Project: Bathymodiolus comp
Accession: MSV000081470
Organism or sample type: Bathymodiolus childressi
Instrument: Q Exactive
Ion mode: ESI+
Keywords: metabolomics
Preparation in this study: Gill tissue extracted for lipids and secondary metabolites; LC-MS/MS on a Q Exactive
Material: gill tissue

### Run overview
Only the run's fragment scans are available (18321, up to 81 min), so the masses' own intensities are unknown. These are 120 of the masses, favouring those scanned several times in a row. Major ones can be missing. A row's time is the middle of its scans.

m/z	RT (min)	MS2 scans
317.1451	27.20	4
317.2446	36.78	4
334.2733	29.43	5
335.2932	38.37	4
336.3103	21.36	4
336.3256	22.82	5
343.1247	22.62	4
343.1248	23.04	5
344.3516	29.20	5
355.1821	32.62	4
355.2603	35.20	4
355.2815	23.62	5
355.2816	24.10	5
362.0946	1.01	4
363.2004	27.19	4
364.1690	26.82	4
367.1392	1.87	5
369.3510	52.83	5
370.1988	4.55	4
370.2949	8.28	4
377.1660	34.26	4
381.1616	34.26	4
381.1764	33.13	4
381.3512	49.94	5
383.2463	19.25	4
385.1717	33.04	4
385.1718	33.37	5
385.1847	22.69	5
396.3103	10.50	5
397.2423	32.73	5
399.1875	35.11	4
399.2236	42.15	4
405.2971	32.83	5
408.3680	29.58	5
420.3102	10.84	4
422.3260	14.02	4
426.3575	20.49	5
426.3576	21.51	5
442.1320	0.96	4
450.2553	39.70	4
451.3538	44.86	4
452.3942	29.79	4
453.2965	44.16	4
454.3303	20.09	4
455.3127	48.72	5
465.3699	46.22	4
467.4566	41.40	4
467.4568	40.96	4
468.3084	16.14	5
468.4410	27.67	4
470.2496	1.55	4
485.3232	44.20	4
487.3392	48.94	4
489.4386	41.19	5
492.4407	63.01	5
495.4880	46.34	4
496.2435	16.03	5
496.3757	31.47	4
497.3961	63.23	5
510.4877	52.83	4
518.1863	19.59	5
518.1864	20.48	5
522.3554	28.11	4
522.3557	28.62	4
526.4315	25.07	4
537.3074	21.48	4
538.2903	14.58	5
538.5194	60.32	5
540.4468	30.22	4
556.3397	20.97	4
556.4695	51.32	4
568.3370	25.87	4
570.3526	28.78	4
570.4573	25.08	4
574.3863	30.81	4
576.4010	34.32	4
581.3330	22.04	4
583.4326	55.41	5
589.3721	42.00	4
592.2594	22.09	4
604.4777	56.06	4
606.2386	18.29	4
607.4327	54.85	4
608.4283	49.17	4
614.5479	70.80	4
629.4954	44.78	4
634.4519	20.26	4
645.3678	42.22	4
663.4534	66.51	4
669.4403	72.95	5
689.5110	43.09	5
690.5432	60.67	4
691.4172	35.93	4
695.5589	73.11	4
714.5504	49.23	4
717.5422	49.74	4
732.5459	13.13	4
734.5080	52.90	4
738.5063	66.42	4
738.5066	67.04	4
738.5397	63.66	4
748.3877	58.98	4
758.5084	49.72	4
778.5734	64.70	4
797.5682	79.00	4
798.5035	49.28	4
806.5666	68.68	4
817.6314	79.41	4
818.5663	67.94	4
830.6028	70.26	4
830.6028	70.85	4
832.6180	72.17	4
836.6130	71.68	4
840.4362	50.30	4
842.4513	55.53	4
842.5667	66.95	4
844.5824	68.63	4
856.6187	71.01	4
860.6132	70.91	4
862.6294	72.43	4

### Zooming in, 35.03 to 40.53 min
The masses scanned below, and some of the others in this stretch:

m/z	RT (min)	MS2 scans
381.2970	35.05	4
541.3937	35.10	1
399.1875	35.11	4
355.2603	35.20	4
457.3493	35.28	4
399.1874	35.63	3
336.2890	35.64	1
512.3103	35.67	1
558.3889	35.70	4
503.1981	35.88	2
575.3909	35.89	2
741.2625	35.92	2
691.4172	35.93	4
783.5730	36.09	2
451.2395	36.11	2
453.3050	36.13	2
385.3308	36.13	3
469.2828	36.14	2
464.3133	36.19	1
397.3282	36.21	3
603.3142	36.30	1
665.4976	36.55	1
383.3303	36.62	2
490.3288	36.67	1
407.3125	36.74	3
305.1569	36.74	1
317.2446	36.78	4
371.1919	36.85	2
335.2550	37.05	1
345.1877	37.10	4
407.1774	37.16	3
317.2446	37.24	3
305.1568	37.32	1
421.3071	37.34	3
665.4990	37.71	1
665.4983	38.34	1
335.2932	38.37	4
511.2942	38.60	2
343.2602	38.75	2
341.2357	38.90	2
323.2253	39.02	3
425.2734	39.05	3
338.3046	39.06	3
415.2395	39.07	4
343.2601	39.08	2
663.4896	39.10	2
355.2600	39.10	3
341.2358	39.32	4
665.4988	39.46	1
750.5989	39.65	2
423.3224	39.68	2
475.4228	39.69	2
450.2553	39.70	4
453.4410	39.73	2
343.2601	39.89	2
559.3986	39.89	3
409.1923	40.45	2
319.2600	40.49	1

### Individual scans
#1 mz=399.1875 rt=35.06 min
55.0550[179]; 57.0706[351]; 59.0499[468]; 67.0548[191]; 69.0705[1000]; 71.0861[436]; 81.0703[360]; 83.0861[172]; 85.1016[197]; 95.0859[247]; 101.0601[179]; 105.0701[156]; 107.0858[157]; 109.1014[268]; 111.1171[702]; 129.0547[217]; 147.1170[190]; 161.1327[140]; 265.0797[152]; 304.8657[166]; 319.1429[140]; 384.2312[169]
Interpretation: Low-mass fragments fit 161.1327 C12H17+, 147.1170 C11H15+, 129.0547 C6H9O3+, 111.1171 C8H15+, 109.1014 C8H13+, 107.0858 C8H11+, 105.0701 C8H9+, 101.0601 C5H9O2+, 95.0859 C7H11+, 85.1016 C6H13+, 83.0861 C6H11+, 81.0703 C6H9+, 71.0861 C5H11+, 69.0705 C5H9+, 67.0548 C5H7+, 59.0499 C3H7O+, 57.0706 C4H9+, 55.0550 C4H7+. Tentative formulas, best first: C17H27N4O7+ 0.23. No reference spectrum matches.

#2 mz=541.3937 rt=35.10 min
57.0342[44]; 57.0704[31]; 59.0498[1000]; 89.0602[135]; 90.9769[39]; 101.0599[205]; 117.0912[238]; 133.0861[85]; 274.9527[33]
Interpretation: [M+H]+ of C27H56O10; best candidate, uncertain: PPG (9), CC(O)COC(C)COC(C)COC(C)COC(C)COC(C)COC(C)COC(C)COC(C)CO. Confidence 0.62. Class: Organooxygen compounds.
Ranked candidates for C27H56O10 [M+H]+:
- PPG (9), CC(O)COC(C)COC(C)COC(C)COC(C)COC(C)COC(C)COC(C)COC(C)CO (0.62)
- not listed (0.38)
Fragment ions:
- 57.0342 C3H5O+
- 59.0498 C3H7O+
- 89.0602 C4H9O2+
- 101.0599 C5H9O2+
- 117.0912 C6H13O2+
- 133.0861 C6H13O3+

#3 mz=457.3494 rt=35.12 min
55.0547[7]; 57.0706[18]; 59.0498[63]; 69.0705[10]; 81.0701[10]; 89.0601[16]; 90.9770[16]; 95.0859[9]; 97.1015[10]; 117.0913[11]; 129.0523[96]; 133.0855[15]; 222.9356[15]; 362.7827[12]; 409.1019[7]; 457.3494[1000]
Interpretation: Low-mass fragments fit 117.0913 C6H13O2+, 97.1015 C7H13+, 95.0859 C7H11+, 89.0601 C4H9O2+, 81.0701 C6H9+, 69.0705 C5H9+, 59.0498 C3H7O+, 57.0706 C4H9+, 55.0547 C4H7+. Often a marker: 89.0601 (polyethylene glycol unit); isomers are possible. Formula: undetermined. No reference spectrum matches.

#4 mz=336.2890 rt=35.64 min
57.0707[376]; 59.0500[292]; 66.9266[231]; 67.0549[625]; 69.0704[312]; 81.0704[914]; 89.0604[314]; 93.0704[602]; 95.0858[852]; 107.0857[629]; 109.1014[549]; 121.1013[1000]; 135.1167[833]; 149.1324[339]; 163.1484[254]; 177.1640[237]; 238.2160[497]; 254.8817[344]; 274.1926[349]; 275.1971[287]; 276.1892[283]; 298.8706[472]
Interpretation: C21H38NO2+; most likely C21H34O2 as [M+NH4]+. No structure assigned. Confidence 0.92.
Fragment ions:
- 57.0707 C4H9+
- 59.0500 C3H7O+
- 67.0549 C5H7+
- 69.0704 C5H9+
- 81.0704 C6H9+
- 93.0704 C7H9+
- 95.0858 C7H11+
- 107.0857 C8H11+
- 109.1014 C8H13+
- 121.1013 C9H13+
- 135.1167 C10H15+
- 149.1324 C11H17+
- 163.1484 C12H19+
- 177.1640 C13H21+

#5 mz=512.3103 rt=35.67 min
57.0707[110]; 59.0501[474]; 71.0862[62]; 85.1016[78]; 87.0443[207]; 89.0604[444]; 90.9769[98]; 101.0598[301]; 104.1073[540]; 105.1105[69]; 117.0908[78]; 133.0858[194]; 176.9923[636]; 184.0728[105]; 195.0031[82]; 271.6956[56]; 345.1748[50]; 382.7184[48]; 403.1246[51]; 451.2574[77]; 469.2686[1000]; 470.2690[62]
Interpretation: C25H48NNaO6P+; most likely C25H48NO6P as [M+Na]+. No structure assigned. Confidence 0.97. Class: Glycerophospholipids.
Ranked candidates for C25H48NO6P [M+Na]+:
- CCCCCCCCC=CCCCCCCCCC#COCC(O)COP(=O)(O)OCCN (0.57)
- not listed (0.43)
Fragment ions:
- 57.0707 C4H9+
- 59.0501 C3H7O+
- 71.0862 C5H11+
- 85.1016 C6H13+
- 87.0443 C4H7O2+
- 101.0598 C5H9O2+
- 104.1073 C5H14NO+
- 117.0908 C6H13O2+
- 176.9923 C3H7NaO5P+
- 195.0031 C3H9NaO6P+
- 469.2686 C23H43NaO6P+ (C2H5N lost)

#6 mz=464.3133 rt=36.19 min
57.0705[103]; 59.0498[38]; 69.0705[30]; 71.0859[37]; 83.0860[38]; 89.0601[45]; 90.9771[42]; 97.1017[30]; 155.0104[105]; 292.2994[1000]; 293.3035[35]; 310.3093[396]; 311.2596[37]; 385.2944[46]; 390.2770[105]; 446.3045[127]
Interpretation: The ion is C23H47NO6P+.

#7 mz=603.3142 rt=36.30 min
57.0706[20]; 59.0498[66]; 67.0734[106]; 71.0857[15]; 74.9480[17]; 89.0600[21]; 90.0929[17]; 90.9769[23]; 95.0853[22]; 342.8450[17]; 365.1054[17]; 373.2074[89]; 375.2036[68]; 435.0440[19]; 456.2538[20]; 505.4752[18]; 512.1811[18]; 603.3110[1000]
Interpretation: Low-mass fragments fit 95.0853 C7H11+, 89.0600 C4H9O2+, 71.0857 C5H11+, 59.0498 C3H7O+, 57.0706 C4H9+. Often a marker: 89.0600 (polyethylene glycol unit); isomers are possible. Formula: undetermined. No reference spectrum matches.

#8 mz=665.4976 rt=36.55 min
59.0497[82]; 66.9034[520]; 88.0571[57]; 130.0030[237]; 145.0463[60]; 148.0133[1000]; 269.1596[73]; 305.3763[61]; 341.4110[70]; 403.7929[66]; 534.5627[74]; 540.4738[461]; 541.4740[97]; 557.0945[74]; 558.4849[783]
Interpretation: Tentative composition C36H71N2NaO5P+. This ion alone may not settle the call.

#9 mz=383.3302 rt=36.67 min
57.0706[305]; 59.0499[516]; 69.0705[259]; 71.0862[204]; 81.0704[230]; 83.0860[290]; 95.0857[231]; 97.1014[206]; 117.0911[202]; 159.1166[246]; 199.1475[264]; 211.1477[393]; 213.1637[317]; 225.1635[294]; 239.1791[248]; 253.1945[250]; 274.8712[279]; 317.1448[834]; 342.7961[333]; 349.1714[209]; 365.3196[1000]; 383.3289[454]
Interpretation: The ion is C27H43O+. Confidence 0.99.
Ranked candidates for C27H42O [M+H]+:
- CC(C)CCCC(C)C1CC=C2C3=C(CCC21C)C1(C)CCC(O)CC1=CC3 (0.16)
- not listed (0.84)
Fragment ions:
- 57.0706 C4H9+
- 59.0499 C3H7O+
- 69.0705 C5H9+
- 71.0862 C5H11+
- 81.0704 C6H9+
- 83.0860 C6H11+
- 95.0857 C7H11+
- 97.1014 C7H13+
- 159.1166 C12H15+
- 211.1477 C16H19+
- 213.1637 C16H21+
- 225.1635 C17H21+
- 239.1791 C18H23+
- 383.3289 C27H43O+ (precursor)

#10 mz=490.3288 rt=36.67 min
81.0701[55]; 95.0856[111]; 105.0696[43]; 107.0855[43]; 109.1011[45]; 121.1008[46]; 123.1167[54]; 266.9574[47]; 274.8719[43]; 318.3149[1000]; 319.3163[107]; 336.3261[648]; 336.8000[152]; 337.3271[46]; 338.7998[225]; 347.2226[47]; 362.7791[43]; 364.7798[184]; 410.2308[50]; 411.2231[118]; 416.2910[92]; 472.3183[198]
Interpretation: The ion is C25H49NO6P+.

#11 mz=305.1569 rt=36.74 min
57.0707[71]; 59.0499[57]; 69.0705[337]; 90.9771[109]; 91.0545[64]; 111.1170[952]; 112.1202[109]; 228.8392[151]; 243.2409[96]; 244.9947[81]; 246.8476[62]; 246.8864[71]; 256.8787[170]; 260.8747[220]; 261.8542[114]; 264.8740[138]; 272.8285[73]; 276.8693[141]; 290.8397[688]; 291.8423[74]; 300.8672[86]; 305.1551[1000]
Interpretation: Low-mass fragments fit 111.1170 C8H15+, 91.0545 C7H7+, 69.0705 C5H9+. Formula: undetermined. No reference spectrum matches.

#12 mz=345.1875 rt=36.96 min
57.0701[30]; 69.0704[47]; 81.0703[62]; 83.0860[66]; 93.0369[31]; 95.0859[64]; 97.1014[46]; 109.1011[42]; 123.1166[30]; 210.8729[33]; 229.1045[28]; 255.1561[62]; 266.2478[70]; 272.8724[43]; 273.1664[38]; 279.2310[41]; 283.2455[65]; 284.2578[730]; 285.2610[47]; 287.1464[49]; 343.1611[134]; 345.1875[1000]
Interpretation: Low-mass fragments fit 109.1011 C8H13+, 97.1014 C7H13+, 95.0859 C7H11+, 83.0860 C6H11+, 81.0703 C6H9+, 69.0704 C5H9+. Formula: undetermined. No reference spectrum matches.

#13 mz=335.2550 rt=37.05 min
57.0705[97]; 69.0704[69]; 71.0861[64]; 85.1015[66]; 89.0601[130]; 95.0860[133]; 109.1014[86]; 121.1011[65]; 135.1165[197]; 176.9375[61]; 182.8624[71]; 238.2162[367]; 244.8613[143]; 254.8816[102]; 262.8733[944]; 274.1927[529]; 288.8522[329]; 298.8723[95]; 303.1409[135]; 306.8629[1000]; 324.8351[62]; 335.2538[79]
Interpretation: Low-mass fragments fit 121.1011 C9H13+, 109.1014 C8H13+, 95.0860 C7H11+, 89.0601 C4H9O2+, 85.1015 C6H13+, 71.0861 C5H11+, 69.0704 C5H9+, 57.0705 C4H9+. Formula: undetermined. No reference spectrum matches.

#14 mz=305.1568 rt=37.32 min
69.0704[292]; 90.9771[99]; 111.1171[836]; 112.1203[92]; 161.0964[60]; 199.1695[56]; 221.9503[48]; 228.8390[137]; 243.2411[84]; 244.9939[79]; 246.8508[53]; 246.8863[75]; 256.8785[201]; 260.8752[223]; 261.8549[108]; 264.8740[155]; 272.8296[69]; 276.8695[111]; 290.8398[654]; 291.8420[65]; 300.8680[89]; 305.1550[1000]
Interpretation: Low-mass fragments fit 111.1171 C8H15+, 69.0704 C5H9+. Formula: undetermined. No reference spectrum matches.

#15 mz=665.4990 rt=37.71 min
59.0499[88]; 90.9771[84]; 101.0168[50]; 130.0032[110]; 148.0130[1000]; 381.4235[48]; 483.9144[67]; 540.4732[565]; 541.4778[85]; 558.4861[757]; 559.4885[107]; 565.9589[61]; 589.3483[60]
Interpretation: The ion is C36H71N2NaO5P+. This ion alone may not settle the call.

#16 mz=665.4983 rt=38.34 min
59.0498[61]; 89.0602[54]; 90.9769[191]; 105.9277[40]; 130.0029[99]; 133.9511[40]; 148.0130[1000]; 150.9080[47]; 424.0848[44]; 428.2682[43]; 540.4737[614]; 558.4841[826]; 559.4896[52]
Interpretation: The ion is C36H71N2NaO5P+. This ion alone may not settle the call.

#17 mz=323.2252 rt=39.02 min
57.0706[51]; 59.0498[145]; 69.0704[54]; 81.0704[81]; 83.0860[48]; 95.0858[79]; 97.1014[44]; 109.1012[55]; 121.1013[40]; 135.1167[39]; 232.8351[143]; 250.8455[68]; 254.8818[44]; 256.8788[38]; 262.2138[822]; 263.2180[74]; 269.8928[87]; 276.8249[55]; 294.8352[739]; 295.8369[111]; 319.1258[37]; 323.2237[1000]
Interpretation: Low-mass fragments fit 109.1012 C8H13+, 97.1014 C7H13+, 95.0858 C7H11+, 83.0860 C6H11+, 81.0704 C6H9+, 69.0704 C5H9+, 59.0498 C3H7O+. Formula: undetermined. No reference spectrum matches.

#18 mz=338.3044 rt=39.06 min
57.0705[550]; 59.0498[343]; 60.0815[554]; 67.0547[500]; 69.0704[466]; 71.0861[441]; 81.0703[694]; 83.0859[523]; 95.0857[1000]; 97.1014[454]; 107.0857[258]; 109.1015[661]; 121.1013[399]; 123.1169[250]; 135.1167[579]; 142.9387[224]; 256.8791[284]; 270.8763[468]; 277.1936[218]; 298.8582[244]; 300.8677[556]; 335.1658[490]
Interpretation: The ion is C21H40NO2+. Confidence 0.96.
Fragment ions:
- 57.0705 C4H9+
- 59.0498 C3H7O+
- 67.0547 C5H7+
- 69.0704 C5H9+
- 71.0861 C5H11+
- 81.0703 C6H9+
- 83.0859 C6H11+
- 95.0857 C7H11+
- 97.1014 C7H13+
- 107.0857 C8H11+
- 109.1015 C8H13+
- 121.1013 C9H13+
- 123.1169 C9H15+
- 135.1167 C10H15+

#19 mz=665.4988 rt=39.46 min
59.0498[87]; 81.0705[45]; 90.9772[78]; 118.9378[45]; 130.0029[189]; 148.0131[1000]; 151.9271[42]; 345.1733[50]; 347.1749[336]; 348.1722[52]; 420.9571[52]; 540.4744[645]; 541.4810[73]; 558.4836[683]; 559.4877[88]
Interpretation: C36H71N2NaO5P+; most likely C36H71N2O5P as [M+Na]+. No structure assigned. This ion alone may not settle the call. Confidence 0.82.
Fragment ions:
- 59.0498 C3H7O+
- 81.0705 C6H9+
- 148.0131 C2H8NNaO3P+

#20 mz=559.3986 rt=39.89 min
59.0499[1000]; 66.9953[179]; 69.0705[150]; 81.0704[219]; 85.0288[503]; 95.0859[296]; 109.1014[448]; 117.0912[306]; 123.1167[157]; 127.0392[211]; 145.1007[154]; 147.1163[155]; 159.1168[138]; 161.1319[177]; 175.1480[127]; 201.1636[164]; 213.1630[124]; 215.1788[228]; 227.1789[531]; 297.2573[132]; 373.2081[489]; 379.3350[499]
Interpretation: The ion is C34H55O6+. Confidence 0.93. Class: Steroids and steroid derivatives.
Fragment ions:
- 59.0499 C3H7O+
- 69.0705 C5H9+
- 81.0704 C6H9+
- 85.0288 C4H5O2+
- 95.0859 C7H11+
- 109.1014 C8H13+
- 117.0912 C6H13O2+
- 123.1167 C9H15+
- 127.0392 C6H7O3+
- 145.1007 C11H13+
- 147.1163 C11H15+
- 159.1168 C12H15+
- 175.1480 C13H19+
- 201.1636 C15H21+

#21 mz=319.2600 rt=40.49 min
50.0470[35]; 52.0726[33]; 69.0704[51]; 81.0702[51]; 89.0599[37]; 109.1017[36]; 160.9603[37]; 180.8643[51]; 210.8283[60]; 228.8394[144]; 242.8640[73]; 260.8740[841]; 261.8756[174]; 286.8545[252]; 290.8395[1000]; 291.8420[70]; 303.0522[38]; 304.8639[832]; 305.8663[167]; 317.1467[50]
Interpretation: Low-mass fragments fit 81.0702 C6H9+, 69.0704 C5H9+. Formula: undetermined. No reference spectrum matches.

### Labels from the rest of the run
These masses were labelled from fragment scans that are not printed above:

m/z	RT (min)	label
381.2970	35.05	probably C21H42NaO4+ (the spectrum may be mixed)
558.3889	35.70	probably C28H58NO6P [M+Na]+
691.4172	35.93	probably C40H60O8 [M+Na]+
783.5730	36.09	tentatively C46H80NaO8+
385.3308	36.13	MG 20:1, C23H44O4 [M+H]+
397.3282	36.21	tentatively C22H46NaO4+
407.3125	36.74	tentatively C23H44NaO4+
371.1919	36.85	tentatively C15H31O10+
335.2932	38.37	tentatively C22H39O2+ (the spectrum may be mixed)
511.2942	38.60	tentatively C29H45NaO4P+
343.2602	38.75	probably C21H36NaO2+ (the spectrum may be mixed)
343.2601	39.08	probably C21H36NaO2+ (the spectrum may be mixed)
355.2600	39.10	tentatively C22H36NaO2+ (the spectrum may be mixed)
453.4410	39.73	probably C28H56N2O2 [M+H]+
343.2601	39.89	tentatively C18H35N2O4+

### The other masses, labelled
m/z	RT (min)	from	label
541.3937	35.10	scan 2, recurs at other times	tentatively PPG (9), C27H56O10 [M+H]+, usually a lab contaminant (perhaps background, or a peak's tail)
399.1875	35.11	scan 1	unassigned
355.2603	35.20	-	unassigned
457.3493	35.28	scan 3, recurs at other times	unassigned (perhaps background, or a peak's tail)
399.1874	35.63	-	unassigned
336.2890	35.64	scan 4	probably C21H34O2 [M+NH4]+
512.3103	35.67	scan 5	probably C25H48NO6P [M+Na]+
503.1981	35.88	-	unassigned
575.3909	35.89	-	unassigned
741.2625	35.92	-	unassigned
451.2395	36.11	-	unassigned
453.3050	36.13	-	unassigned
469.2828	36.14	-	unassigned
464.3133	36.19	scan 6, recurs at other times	probably C23H47NO6P+ (perhaps background, or a peak's tail)
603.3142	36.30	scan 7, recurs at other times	unassigned (perhaps background, or a peak's tail)
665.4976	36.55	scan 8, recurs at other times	tentatively C36H71N2NaO5P+ (perhaps background, or a peak's tail)
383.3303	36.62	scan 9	C27H43O+
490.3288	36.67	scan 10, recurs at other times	probably C25H49NO6P+ (perhaps background, or a peak's tail)
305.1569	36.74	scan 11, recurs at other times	unassigned (perhaps background, or a peak's tail)
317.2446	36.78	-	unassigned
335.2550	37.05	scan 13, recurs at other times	unassigned (perhaps background, or a peak's tail)
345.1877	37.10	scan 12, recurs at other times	unassigned (perhaps background, or a peak's tail)
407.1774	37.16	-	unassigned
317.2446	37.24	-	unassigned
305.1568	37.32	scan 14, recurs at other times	unassigned (perhaps background, or a peak's tail)
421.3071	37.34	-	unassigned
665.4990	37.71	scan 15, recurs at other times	probably C36H71N2NaO5P+ (perhaps background, or a peak's tail)
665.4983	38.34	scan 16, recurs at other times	probably C36H71N2NaO5P+ (perhaps background, or a peak's tail)
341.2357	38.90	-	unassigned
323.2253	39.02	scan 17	unassigned
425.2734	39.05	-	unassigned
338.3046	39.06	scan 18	C21H40NO2+
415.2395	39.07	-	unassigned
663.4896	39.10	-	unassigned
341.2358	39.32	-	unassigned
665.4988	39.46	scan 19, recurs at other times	probably C36H71N2O5P [M+Na]+ (perhaps background, or a peak's tail)
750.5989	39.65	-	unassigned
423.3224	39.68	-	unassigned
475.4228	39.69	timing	probably [M+Na]+ of the molecule that gives 453.4410 (C28H56N2O2)
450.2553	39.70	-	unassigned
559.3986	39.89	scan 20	C34H55O6+
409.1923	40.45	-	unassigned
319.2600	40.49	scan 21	unassigned

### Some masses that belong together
- At 39.73 min, 2 masses probably come from one molecule, C28H56N2O2: 453.4410 [M+H]+ and 475.4228 [M+Na]+.